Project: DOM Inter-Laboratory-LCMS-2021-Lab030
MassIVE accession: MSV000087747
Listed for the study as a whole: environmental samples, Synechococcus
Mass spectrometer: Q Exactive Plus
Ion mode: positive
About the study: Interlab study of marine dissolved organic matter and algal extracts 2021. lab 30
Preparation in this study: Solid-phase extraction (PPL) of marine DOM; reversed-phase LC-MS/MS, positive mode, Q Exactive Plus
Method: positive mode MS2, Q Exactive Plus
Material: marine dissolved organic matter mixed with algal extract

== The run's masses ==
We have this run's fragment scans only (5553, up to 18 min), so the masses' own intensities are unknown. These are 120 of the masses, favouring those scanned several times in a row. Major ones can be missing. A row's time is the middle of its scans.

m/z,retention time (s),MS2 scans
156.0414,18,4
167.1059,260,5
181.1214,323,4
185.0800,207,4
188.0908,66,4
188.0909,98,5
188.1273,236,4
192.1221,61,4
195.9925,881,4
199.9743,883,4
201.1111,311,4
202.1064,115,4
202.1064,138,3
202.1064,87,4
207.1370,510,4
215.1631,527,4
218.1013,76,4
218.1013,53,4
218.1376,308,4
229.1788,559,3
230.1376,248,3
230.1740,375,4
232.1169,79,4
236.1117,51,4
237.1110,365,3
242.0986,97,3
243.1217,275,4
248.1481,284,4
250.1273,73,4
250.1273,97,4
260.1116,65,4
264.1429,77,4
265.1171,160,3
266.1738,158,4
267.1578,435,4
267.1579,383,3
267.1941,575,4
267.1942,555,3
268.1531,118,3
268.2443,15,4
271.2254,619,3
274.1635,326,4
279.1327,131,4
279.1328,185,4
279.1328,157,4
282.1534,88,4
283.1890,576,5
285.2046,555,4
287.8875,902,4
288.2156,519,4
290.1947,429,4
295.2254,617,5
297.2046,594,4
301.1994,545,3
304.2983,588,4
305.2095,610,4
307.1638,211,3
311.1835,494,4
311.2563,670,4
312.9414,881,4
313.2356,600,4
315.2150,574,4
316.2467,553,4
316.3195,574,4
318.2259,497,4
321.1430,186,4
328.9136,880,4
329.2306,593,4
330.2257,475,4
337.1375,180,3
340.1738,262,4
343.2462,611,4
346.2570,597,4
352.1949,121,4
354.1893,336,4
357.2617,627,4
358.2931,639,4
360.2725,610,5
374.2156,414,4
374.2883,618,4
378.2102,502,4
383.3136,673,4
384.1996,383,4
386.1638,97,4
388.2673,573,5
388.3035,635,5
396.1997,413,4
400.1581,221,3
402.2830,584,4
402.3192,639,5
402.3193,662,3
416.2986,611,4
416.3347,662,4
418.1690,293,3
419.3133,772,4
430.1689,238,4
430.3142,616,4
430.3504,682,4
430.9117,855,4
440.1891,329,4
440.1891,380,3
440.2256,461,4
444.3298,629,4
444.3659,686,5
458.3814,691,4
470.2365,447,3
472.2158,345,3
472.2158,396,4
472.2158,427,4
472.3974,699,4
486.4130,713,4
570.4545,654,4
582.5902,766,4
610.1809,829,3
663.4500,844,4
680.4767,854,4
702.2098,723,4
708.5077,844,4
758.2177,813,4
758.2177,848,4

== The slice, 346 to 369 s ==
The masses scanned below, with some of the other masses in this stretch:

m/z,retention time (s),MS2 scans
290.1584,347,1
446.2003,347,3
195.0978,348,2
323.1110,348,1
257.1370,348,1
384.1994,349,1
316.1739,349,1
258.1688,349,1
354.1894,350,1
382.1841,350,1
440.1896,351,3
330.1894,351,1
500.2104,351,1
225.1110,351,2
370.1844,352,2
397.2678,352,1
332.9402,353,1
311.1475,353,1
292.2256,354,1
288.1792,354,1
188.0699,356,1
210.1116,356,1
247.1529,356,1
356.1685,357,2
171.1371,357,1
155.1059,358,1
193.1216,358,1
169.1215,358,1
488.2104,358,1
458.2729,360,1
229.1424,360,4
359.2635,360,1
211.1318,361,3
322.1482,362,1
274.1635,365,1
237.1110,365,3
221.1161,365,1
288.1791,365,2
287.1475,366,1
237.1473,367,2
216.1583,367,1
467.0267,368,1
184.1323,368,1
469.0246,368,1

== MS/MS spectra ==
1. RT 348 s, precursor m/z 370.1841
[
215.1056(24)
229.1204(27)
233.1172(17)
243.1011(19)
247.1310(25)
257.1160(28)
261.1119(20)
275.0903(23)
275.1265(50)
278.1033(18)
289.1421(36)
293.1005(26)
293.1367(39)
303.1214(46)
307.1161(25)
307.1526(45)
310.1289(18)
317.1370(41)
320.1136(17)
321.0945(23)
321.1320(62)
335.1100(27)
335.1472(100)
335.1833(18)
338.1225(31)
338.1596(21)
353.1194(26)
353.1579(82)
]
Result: Likely formula C18H24O7 ([M+NH4]+, ion C18H28NO7+).
Peaks: m/z 229.1204 C15H17O2+; m/z 243.1011 C15H15O3+; m/z 247.1310 C15H19O3+; m/z 257.1160 C16H17O3+; m/z 275.0903 C15H15O5+; m/z 275.1265 C16H19O4+; m/z 289.1421 C17H21O4+; m/z 293.1005 C15H17O6+; m/z 293.1367 C16H21O5+ loss of C2H7NO2; m/z 303.1214 C17H19O5+; m/z 307.1161 C16H19O6+; m/z 307.1526 C17H23O5+ loss of CH5NO2; m/z 317.1370 C18H21O5+ loss of 2 H2O + NH3; m/z 321.1320 C17H21O6+; m/z 335.1472 C18H23O6+ loss of H2O + NH3; m/z 353.1579 C18H25O7+ loss of NH3

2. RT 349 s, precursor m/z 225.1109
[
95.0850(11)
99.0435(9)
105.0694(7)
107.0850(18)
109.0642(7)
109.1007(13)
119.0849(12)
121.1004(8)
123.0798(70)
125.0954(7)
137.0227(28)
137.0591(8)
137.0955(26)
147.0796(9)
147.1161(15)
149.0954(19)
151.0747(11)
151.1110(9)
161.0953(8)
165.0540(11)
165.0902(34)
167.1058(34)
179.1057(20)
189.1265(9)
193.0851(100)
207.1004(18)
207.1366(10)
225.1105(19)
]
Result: The ion is C12H17O4+.
Peaks: m/z 95.0850 C7H11+; m/z 99.0435 C5H7O2+; m/z 105.0694 C8H9+; m/z 107.0850 C8H11+; m/z 109.0642 C7H9O+; m/z 109.1007 C8H13+; m/z 119.0849 C9H11+; m/z 121.1004 C9H13+; m/z 123.0798 C8H11O+; m/z 125.0954 C8H13O+; m/z 137.0227 C7H5O3+ loss of C5H12O; m/z 137.0591 C8H9O2+ loss of C4H8O2; m/z 137.0955 C9H13O+ loss of C3H4O3; m/z 147.0796 C10H11O+ loss of C2H6O3; m/z 147.1161 C11H15+ loss of CH2O4; m/z 149.0954 C10H13O+ loss of C2H4O3; m/z 151.0747 C9H11O2+ loss of C3H6O2; m/z 151.1110 C10H15O+ loss of C2H2O3; m/z 161.0953 C11H13O+ loss of CH2O2 + H2O; m/z 165.0540 C9H9O3+ loss of C3H8O; m/z 165.0902 C10H13O2+ loss of C2H4O2; m/z 167.1058 C10H15O2+ loss of C2H2O2; m/z 179.1057 C11H15O2+ loss of CH2O2; m/z 193.0851 C11H13O3+ loss of CH4O; m/z 207.1004 C12H15O3+ loss of H2O; m/z 225.1105 C12H17O4+ precursor

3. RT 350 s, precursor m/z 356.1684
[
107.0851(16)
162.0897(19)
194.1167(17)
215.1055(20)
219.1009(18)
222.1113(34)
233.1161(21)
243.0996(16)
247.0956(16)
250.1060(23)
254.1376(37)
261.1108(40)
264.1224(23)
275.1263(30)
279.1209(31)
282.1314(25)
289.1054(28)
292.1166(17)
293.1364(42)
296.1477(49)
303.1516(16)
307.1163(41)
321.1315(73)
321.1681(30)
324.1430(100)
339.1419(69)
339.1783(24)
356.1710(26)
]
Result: The ion is C17H26NO7+.
Peaks: m/z 107.0851 C8H11+; m/z 162.0897 C10H12NO+; m/z 194.1167 C11H16NO2+; m/z 215.1055 C14H15O2+; m/z 219.1009 C13H15O3+; m/z 222.1113 C12H16NO3+; m/z 233.1161 C14H17O3+; m/z 243.0996 C15H15O3+; m/z 247.0956 C14H15O4+; m/z 250.1060 C13H16NO4+; m/z 254.1376 C13H20NO4+; m/z 261.1108 C15H17O4+; m/z 264.1224 C14H18NO4+ loss of C3H8O3; m/z 275.1263 C16H19O4+; m/z 279.1209 C15H19O5+ loss of C2H7NO2; m/z 282.1314 C14H20NO5+ loss of C3H6O2; m/z 289.1054 C16H17O5+; m/z 292.1166 C15H18NO5+; m/z 293.1364 C16H21O5+ loss of CH5NO2; m/z 296.1477 C15H22NO5+ loss of C2H4O2; m/z 307.1163 C16H19O6+; m/z 321.1315 C17H21O6+ loss of H2O + NH3; m/z 324.1430 C16H22NO6+ loss of CH4O; m/z 339.1419 C17H23O7+ loss of NH3; m/z 356.1710 C17H26NO7+ precursor

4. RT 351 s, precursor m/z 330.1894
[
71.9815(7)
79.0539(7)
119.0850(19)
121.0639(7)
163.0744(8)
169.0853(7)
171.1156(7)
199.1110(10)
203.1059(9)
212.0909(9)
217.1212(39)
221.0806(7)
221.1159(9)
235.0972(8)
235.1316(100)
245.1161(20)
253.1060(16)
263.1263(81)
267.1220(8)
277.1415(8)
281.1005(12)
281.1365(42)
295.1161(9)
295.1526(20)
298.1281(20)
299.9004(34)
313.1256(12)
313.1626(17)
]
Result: Likely formula C16H24O6 ([M+NH4]+, ion C16H28NO6+).
Peaks: m/z 79.0539 C6H7+; m/z 119.0850 C9H11+; m/z 121.0639 C8H9O+; m/z 163.0744 C10H11O2+; m/z 169.0853 C9H13O3+; m/z 171.1156 C13H15+; m/z 199.1110 C14H15O+; m/z 203.1059 C13H15O2+; m/z 212.0909 C10H14NO4+; m/z 217.1212 C14H17O2+; m/z 221.1159 C13H17O3+; m/z 235.1316 C14H19O3+; m/z 245.1161 C15H17O3+; m/z 253.1060 C13H17O5+; m/z 263.1263 C15H19O4+; m/z 267.1220 C14H19O5+; m/z 277.1415 C16H21O4+ loss of 2 H2O + NH3; m/z 281.1365 C15H21O5+; m/z 295.1526 C16H23O5+ loss of H2O + NH3; m/z 313.1626 C16H25O6+ loss of NH3

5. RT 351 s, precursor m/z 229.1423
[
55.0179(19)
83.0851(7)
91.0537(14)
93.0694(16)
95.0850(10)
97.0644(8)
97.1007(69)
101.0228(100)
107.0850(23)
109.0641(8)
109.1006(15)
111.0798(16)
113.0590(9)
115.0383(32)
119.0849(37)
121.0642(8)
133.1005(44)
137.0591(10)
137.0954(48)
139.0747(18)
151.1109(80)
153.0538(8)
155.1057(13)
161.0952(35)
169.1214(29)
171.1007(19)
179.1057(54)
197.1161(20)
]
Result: Likely formula C12H20O4 ([M+H]+, ion C12H21O4+).
Peaks: m/z 55.0179 C3H3O+; m/z 83.0851 C6H11+; m/z 91.0537 C7H7+; m/z 93.0694 C7H9+; m/z 95.0850 C7H11+; m/z 97.0644 C6H9O+; m/z 97.1007 C7H13+; m/z 101.0228 C4H5O3+; m/z 107.0850 C8H11+; m/z 109.0641 C7H9O+; m/z 109.1006 C8H13+; m/z 111.0798 C7H11O+; m/z 113.0590 C6H9O2+; m/z 115.0383 C5H7O3+; m/z 119.0849 C9H11+; m/z 121.0642 C8H9O+; m/z 133.1005 C10H13+; m/z 137.0954 C9H13O+ loss of C3H8O3; m/z 139.0747 C8H11O2+ loss of C4H10O2; m/z 151.1109 C10H15O+ loss of C2H6O3; m/z 155.1057 C9H15O2+ loss of C3H6O2; m/z 161.0952 C11H13O+; m/z 169.1214 C10H17O2+ loss of C2H4O2; m/z 171.1007 C9H15O3+ loss of C3H6O; m/z 179.1057 C11H15O2+; m/z 197.1161 C11H17O3+ loss of CH4O

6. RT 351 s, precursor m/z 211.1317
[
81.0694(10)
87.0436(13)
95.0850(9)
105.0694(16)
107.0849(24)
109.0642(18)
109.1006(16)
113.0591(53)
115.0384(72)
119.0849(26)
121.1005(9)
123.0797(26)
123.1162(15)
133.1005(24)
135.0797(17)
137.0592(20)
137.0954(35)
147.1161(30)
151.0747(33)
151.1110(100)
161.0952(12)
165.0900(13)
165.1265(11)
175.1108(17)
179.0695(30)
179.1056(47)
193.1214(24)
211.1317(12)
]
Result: The ion is C12H19O3+.
Peaks: m/z 81.0694 C6H9+; m/z 87.0436 C4H7O2+; m/z 95.0850 C7H11+; m/z 105.0694 C8H9+; m/z 107.0849 C8H11+; m/z 109.0642 C7H9O+; m/z 109.1006 C8H13+; m/z 113.0591 C6H9O2+ loss of C6H10O; m/z 115.0384 C5H7O3+ loss of C7H12; m/z 119.0849 C9H11+ loss of C3H8O3; m/z 121.1005 C9H13+ loss of C3H6O3; m/z 123.0797 C8H11O+ loss of C4H8O2; m/z 123.1162 C9H15+ loss of C3H4O3; m/z 133.1005 C10H13+ loss of C2H6O3; m/z 135.0797 C9H11O+ loss of C3H8O2; m/z 137.0592 C8H9O2+ loss of C4H10O; m/z 137.0954 C9H13O+ loss of C3H6O2; m/z 147.1161 C11H15+ loss of CH2O2 + H2O; m/z 151.0747 C9H11O2+ loss of C3H8O; m/z 151.1110 C10H15O+ loss of C2H4O2; m/z 161.0952 C11H13O+; m/z 165.0900 C10H13O2+ loss of C2H6O; m/z 165.1265 C11H17O+ loss of CH2O2; m/z 175.1108 C12H15O+ loss of 2 H2O; m/z 179.1056 C11H15O2+ loss of CH4O; m/z 193.1214 C12H17O2+ loss of H2O; m/z 211.1317 C12H19O3+ precursor

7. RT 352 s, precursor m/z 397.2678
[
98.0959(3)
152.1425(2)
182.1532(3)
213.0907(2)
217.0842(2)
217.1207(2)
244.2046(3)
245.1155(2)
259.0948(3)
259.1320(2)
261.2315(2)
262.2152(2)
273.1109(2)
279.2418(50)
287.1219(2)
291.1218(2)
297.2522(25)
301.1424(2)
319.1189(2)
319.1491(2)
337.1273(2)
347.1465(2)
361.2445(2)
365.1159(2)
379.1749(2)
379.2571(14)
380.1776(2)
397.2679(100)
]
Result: Tentative composition C21H37N2O5+.
Peaks: m/z 98.0959 C6H12N+; m/z 182.1532 C11H20NO+; m/z 244.2046 C17H26N+; m/z 261.2315 C17H29N2+; m/z 262.2152 C17H28NO+; m/z 279.2418 C17H31N2O+; m/z 297.2522 C17H33N2O2+; m/z 379.2571 C21H35N2O4+ loss of H2O; m/z 397.2679 C21H37N2O5+ precursor

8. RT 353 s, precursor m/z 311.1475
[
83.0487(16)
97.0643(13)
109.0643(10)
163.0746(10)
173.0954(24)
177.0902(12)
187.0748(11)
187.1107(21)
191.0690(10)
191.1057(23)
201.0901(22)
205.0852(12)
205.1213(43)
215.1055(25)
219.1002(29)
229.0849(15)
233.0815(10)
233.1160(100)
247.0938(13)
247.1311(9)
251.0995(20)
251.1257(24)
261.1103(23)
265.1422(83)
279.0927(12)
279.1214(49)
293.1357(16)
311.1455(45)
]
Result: Likely formula C16H22O6 ([M+H]+, ion C16H23O6+).
Peaks: m/z 83.0487 C5H7O+; m/z 97.0643 C6H9O+; m/z 109.0643 C7H9O+; m/z 163.0746 C10H11O2+; m/z 173.0954 C12H13O+; m/z 177.0902 C11H13O2+; m/z 187.1107 C13H15O+; m/z 191.0690 C11H11O3+; m/z 191.1057 C12H15O2+; m/z 201.0901 C13H13O2+; m/z 205.0852 C12H13O3+; m/z 205.1213 C13H17O2+; m/z 215.1055 C14H15O2+; m/z 219.1002 C13H15O3+ loss of C3H8O3; m/z 229.0849 C14H13O3+; m/z 233.1160 C14H17O3+ loss of C2H6O3; m/z 247.1311 C15H19O3+ loss of CH2O2 + H2O; m/z 251.1257 C14H19O4+ loss of C2H4O2; m/z 261.1103 C15H17O4+; m/z 265.1422 C15H21O4+ loss of CH2O2; m/z 279.1214 C15H19O5+ loss of CH4O; m/z 311.1455 C16H23O6+ precursor

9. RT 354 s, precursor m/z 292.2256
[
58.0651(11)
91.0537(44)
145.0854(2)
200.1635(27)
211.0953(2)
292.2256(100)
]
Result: Likely formula C18H30NO2 ([M]+, ion C18H30NO2+). Class: Benzene and substituted derivatives.
Possible structures for C18H30NO2 [M]+ (probability): 0.13 C[N+](C)(CCCCCCCCC(=O)O)Cc1ccccc1 (in silico); 0.87 something else
Peaks: m/z 58.0651 C3H8N+; m/z 91.0537 C7H7+; m/z 200.1635 C11H22NO2+ loss of C7H8; m/z 292.2256 C18H30NO2+ precursor

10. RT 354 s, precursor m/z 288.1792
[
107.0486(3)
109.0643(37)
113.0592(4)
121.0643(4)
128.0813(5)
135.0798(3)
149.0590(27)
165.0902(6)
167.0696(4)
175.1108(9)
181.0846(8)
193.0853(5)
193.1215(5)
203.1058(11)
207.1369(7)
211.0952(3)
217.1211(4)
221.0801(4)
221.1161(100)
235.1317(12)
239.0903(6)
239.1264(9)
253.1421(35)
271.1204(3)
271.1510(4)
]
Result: Likely formula C14H22O5 ([M+NH4]+, ion C14H26NO5+).
Peaks: m/z 109.0643 C7H9O+; m/z 113.0592 C6H9O2+; m/z 121.0643 C8H9O+; m/z 149.0590 C9H9O2+; m/z 175.1108 C12H15O+; m/z 193.0853 C11H13O3+; m/z 193.1215 C12H17O2+; m/z 203.1058 C13H15O2+; m/z 207.1369 C13H19O2+; m/z 217.1211 C14H17O2+; m/z 221.1161 C13H17O3+; m/z 235.1317 C14H19O3+ loss of 2 H2O + NH3; m/z 239.1264 C13H19O4+; m/z 253.1421 C14H21O4+ loss of H2O + NH3

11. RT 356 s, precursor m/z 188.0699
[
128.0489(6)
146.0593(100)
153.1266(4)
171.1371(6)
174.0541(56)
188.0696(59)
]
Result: The ion is C11H10NO2+.
Peaks: m/z 128.0489 C9H6N+ loss of C2H4O2; m/z 146.0593 C9H8NO+ loss of C2H2O; m/z 174.0541 C10H8NO2+ loss of CH2; m/z 188.0696 C11H10NO2+ precursor

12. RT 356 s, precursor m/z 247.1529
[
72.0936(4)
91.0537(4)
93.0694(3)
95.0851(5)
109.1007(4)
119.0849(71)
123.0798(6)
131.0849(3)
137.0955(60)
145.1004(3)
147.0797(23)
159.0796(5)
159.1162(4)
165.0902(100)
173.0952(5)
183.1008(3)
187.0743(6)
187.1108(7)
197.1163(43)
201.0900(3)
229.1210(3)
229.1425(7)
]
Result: Likely formula C12H22O5 ([M+H]+, ion C12H23O5+).
Peaks: m/z 91.0537 C7H7+; m/z 95.0851 C7H11+; m/z 119.0849 C9H11+; m/z 123.0798 C8H11O+; m/z 137.0955 C9H13O+; m/z 147.0797 C10H11O+; m/z 159.0796 C11H11O+; m/z 165.0902 C10H13O2+; m/z 197.1163 C11H17O3+; m/z 229.1425 C12H21O4+ loss of H2O

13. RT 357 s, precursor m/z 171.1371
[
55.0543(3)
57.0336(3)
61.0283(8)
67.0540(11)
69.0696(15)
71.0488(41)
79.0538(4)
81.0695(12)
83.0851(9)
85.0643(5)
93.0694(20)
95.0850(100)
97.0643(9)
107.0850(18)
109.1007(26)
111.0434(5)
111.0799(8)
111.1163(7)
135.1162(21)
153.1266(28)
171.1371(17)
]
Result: The ion is C10H19O2+. May be an in-source fragment.
Peaks: m/z 61.0283 C2H5O2+; m/z 67.0540 C5H7+; m/z 69.0696 C5H9+; m/z 71.0488 C4H7O+; m/z 81.0695 C6H9+ loss of C4H10O2; m/z 83.0851 C6H11+ loss of C4H8O2; m/z 85.0643 C5H9O+ loss of C5H10O; m/z 93.0694 C7H9+; m/z 95.0850 C7H11+ loss of C3H8O2; m/z 97.0643 C6H9O+ loss of C4H10O; m/z 107.0850 C8H11+; m/z 109.1007 C8H13+ loss of C2H6O2; m/z 111.0799 C7H11O+ loss of C3H8O; m/z 111.1163 C8H15+ loss of C2H4O2; m/z 135.1162 C10H15+ loss of 2 H2O; m/z 153.1266 C10H17O+ loss of H2O; m/z 171.1371 C10H19O2+ precursor

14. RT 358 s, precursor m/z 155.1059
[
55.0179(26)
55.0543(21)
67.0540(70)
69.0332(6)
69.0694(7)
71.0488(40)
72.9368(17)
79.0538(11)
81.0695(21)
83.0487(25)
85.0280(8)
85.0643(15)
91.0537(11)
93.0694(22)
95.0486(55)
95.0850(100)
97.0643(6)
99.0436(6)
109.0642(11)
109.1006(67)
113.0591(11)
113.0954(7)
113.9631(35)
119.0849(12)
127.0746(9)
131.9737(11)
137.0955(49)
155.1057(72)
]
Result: The ion is C9H15O2+.
Peaks: m/z 55.0179 C3H3O+; m/z 55.0543 C4H7+; m/z 67.0540 C5H7+ loss of C4H8O2; m/z 69.0332 C4H5O+ loss of C5H10O; m/z 69.0694 C5H9+ loss of C4H6O2; m/z 71.0488 C4H7O+ loss of C5H8O; m/z 79.0538 C6H7+ loss of C3H8O2; m/z 81.0695 C6H9+ loss of C3H6O2; m/z 83.0487 C5H7O+ loss of C4H8O; m/z 85.0280 C4H5O2+ loss of C5H10; m/z 85.0643 C5H9O+ loss of C4H6O; m/z 91.0537 C7H7+; m/z 93.0694 C7H9+ loss of C2H6O2; m/z 95.0486 C6H7O+ loss of C3H8O; m/z 95.0850 C7H11+ loss of C2H4O2; m/z 97.0643 C6H9O+ loss of C3H6O; m/z 99.0436 C5H7O2+ loss of C4H8; m/z 109.0642 C7H9O+ loss of C2H6O; m/z 109.1006 C8H13+ loss of CH2O2; m/z 113.0591 C6H9O2+ loss of C3H6; m/z 113.0954 C7H13O+ loss of C2H2O; m/z 119.0849 C9H11+ loss of 2 H2O; m/z 127.0746 C7H11O2+ loss of C2H4; m/z 137.0955 C9H13O+ loss of H2O; m/z 155.1057 C9H15O2+ precursor

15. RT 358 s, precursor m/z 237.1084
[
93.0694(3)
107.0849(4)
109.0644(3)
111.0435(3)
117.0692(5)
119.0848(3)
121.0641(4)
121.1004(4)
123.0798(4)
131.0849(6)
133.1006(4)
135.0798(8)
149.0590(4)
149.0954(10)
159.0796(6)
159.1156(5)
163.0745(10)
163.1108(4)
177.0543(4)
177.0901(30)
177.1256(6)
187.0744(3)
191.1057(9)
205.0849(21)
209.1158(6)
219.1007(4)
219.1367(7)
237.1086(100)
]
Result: The ion is C11H18NaO4+. This ion alone may not settle the call.
Peaks: m/z 93.0694 C7H9+; m/z 107.0849 C8H11+; m/z 109.0644 C7H9O+; m/z 111.0435 C6H7O2+; m/z 117.0692 C9H9+; m/z 119.0848 C9H11+; m/z 121.0641 C8H9O+; m/z 121.1004 C9H13+; m/z 123.0798 C8H11O+; m/z 131.0849 C10H11+; m/z 133.1006 C10H13+; m/z 135.0798 C9H11O+; m/z 149.0590 C9H9O2+; m/z 149.0954 C10H13O+; m/z 159.0796 C11H11O+; m/z 163.0745 C10H11O2+; m/z 163.1108 C11H15O+; m/z 177.0901 C11H13O2+; m/z 237.1086 C11H18NaO4+ precursor

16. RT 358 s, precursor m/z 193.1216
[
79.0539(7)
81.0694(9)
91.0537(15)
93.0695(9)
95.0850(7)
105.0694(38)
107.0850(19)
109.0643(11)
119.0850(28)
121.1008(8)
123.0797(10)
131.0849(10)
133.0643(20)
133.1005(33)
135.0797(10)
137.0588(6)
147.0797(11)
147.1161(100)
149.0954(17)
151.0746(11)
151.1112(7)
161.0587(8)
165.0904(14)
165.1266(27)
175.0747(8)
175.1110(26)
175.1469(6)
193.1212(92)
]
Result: The ion is C12H17O2+.
Peaks: m/z 79.0539 C6H7+; m/z 81.0694 C6H9+; m/z 91.0537 C7H7+; m/z 93.0695 C7H9+; m/z 95.0850 C7H11+ loss of C5H6O2; m/z 105.0694 C8H9+ loss of C4H8O2; m/z 107.0850 C8H11+ loss of C4H6O2; m/z 109.0643 C7H9O+ loss of C5H8O; m/z 119.0850 C9H11+ loss of C3H6O2; m/z 121.1008 C9H13+ loss of C3H4O2; m/z 123.0797 C8H11O+ loss of C4H6O; m/z 131.0849 C10H11+ loss of C2H6O2; m/z 133.0643 C9H9O+ loss of C3H8O; m/z 133.1005 C10H13+ loss of C2H4O2; m/z 135.0797 C9H11O+ loss of C3H6O; m/z 137.0588 C8H9O2+ loss of C4H8; m/z 147.0797 C10H11O+ loss of C2H6O; m/z 147.1161 C11H15+ loss of CH2O2; m/z 149.0954 C10H13O+ loss of C2H4O; m/z 151.0746 C9H11O2+ loss of C3H6; m/z 151.1112 C10H15O+ loss of C2H2O; m/z 165.0904 C10H13O2+ loss of C2H4; m/z 165.1266 C11H17O+ loss of CO; m/z 175.1110 C12H15O+ loss of H2O; m/z 193.1212 C12H17O2+ precursor

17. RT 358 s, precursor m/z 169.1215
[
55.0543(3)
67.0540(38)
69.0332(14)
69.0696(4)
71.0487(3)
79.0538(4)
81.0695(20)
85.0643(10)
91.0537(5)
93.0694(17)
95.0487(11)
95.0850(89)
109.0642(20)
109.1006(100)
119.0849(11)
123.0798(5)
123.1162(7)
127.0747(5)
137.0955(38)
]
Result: The ion is C10H17O2+.
Peaks: m/z 67.0540 C5H7+; m/z 69.0332 C4H5O+; m/z 81.0695 C6H9+ loss of C4H8O2; m/z 85.0643 C5H9O+ loss of C5H8O; m/z 91.0537 C7H7+; m/z 93.0694 C7H9+ loss of C3H8O2; m/z 95.0487 C6H7O+ loss of C4H10O; m/z 95.0850 C7H11+ loss of C3H6O2; m/z 109.0642 C7H9O+ loss of C3H8O; m/z 109.1006 C8H13+ loss of C2H4O2; m/z 119.0849 C9H11+; m/z 123.0798 C8H11O+ loss of C2H6O; m/z 123.1162 C9H15+ loss of CH2O2; m/z 127.0747 C7H11O2+ loss of C3H6; m/z 137.0955 C9H13O+ loss of CH4O

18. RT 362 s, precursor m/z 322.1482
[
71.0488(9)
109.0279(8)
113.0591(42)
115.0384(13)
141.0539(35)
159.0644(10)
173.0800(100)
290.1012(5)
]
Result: Likely formula C13H20O8 ([M+NH4]+, ion C13H24NO8+). Class: Carboxylic acids and derivatives.
Peaks: m/z 71.0488 C4H7O+; m/z 109.0279 C6H5O2+; m/z 113.0591 C6H9O2+; m/z 115.0384 C5H7O3+; m/z 141.0539 C7H9O3+; m/z 159.0644 C7H11O4+; m/z 173.0800 C8H13O4+

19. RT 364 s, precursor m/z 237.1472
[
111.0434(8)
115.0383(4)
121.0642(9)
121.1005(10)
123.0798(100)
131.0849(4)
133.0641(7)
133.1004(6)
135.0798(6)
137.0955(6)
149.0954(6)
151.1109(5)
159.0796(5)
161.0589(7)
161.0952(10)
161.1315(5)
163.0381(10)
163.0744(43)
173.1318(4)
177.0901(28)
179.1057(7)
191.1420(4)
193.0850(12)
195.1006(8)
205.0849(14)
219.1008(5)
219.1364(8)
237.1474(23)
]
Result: The ion is C14H21O3+.
Peaks: m/z 111.0434 C6H7O2+; m/z 121.0642 C8H9O+; m/z 121.1005 C9H13+; m/z 123.0798 C8H11O+; m/z 133.0641 C9H9O+; m/z 133.1004 C10H13+; m/z 135.0798 C9H11O+; m/z 137.0955 C9H13O+; m/z 149.0954 C10H13O+ loss of C4H8O2; m/z 151.1109 C10H15O+ loss of C4H6O2; m/z 159.0796 C11H11O+; m/z 161.0952 C11H13O+ loss of C3H8O2; m/z 161.1315 C12H17+ loss of C2H4O3; m/z 163.0744 C10H11O2+ loss of C4H10O; m/z 173.1318 C13H17+ loss of CH2O2 + H2O; m/z 177.0901 C11H13O2+ loss of C3H8O; m/z 179.1057 C11H15O2+ loss of C3H6O; m/z 193.0850 C11H13O3+ loss of C3H8; m/z 195.1006 C11H15O3+ loss of C3H6; m/z 219.1364 C14H19O2+ loss of H2O; m/z 237.1474 C14H21O3+ precursor

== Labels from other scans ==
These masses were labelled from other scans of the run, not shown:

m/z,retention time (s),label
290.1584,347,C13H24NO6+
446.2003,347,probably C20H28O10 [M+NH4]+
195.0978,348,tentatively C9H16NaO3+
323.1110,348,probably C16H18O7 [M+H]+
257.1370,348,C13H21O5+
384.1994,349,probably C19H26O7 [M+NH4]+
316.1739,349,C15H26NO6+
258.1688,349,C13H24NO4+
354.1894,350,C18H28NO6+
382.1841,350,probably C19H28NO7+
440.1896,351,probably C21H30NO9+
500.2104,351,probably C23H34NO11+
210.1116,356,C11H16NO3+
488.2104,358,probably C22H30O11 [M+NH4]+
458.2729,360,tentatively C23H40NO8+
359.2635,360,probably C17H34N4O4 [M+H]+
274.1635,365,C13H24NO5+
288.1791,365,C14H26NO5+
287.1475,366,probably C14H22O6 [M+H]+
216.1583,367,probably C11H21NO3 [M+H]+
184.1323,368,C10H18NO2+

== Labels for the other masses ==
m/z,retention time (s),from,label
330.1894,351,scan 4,probably C16H24O6 [M+NH4]+
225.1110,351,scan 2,C12H17O4+
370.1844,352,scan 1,probably C18H24O7 [M+NH4]+
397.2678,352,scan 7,tentatively C21H37N2O5+
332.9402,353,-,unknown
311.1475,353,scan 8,probably C16H22O6 [M+H]+
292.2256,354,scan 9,probably C18H30NO2 [M]+
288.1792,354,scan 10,probably C14H22O5 [M+NH4]+
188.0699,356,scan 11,C11H10NO2+
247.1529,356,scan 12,probably C12H22O5 [M+H]+
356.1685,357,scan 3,C17H26NO7+
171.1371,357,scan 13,C10H19O2+
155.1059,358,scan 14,C9H15O2+
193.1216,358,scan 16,C12H17O2+
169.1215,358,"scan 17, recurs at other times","C10H17O2+ (perhaps background, or a peak's tail)"
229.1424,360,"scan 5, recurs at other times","probably C12H20O4 [M+H]+ (perhaps background, or a peak's tail)"
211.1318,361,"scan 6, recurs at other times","C12H19O3+ (perhaps background, or a peak's tail)"
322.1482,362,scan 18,probably C13H20O8 [M+NH4]+
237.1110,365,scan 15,probably C11H18NaO4+
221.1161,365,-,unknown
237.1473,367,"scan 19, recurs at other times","C14H21O3+ (perhaps background, or a peak's tail)"
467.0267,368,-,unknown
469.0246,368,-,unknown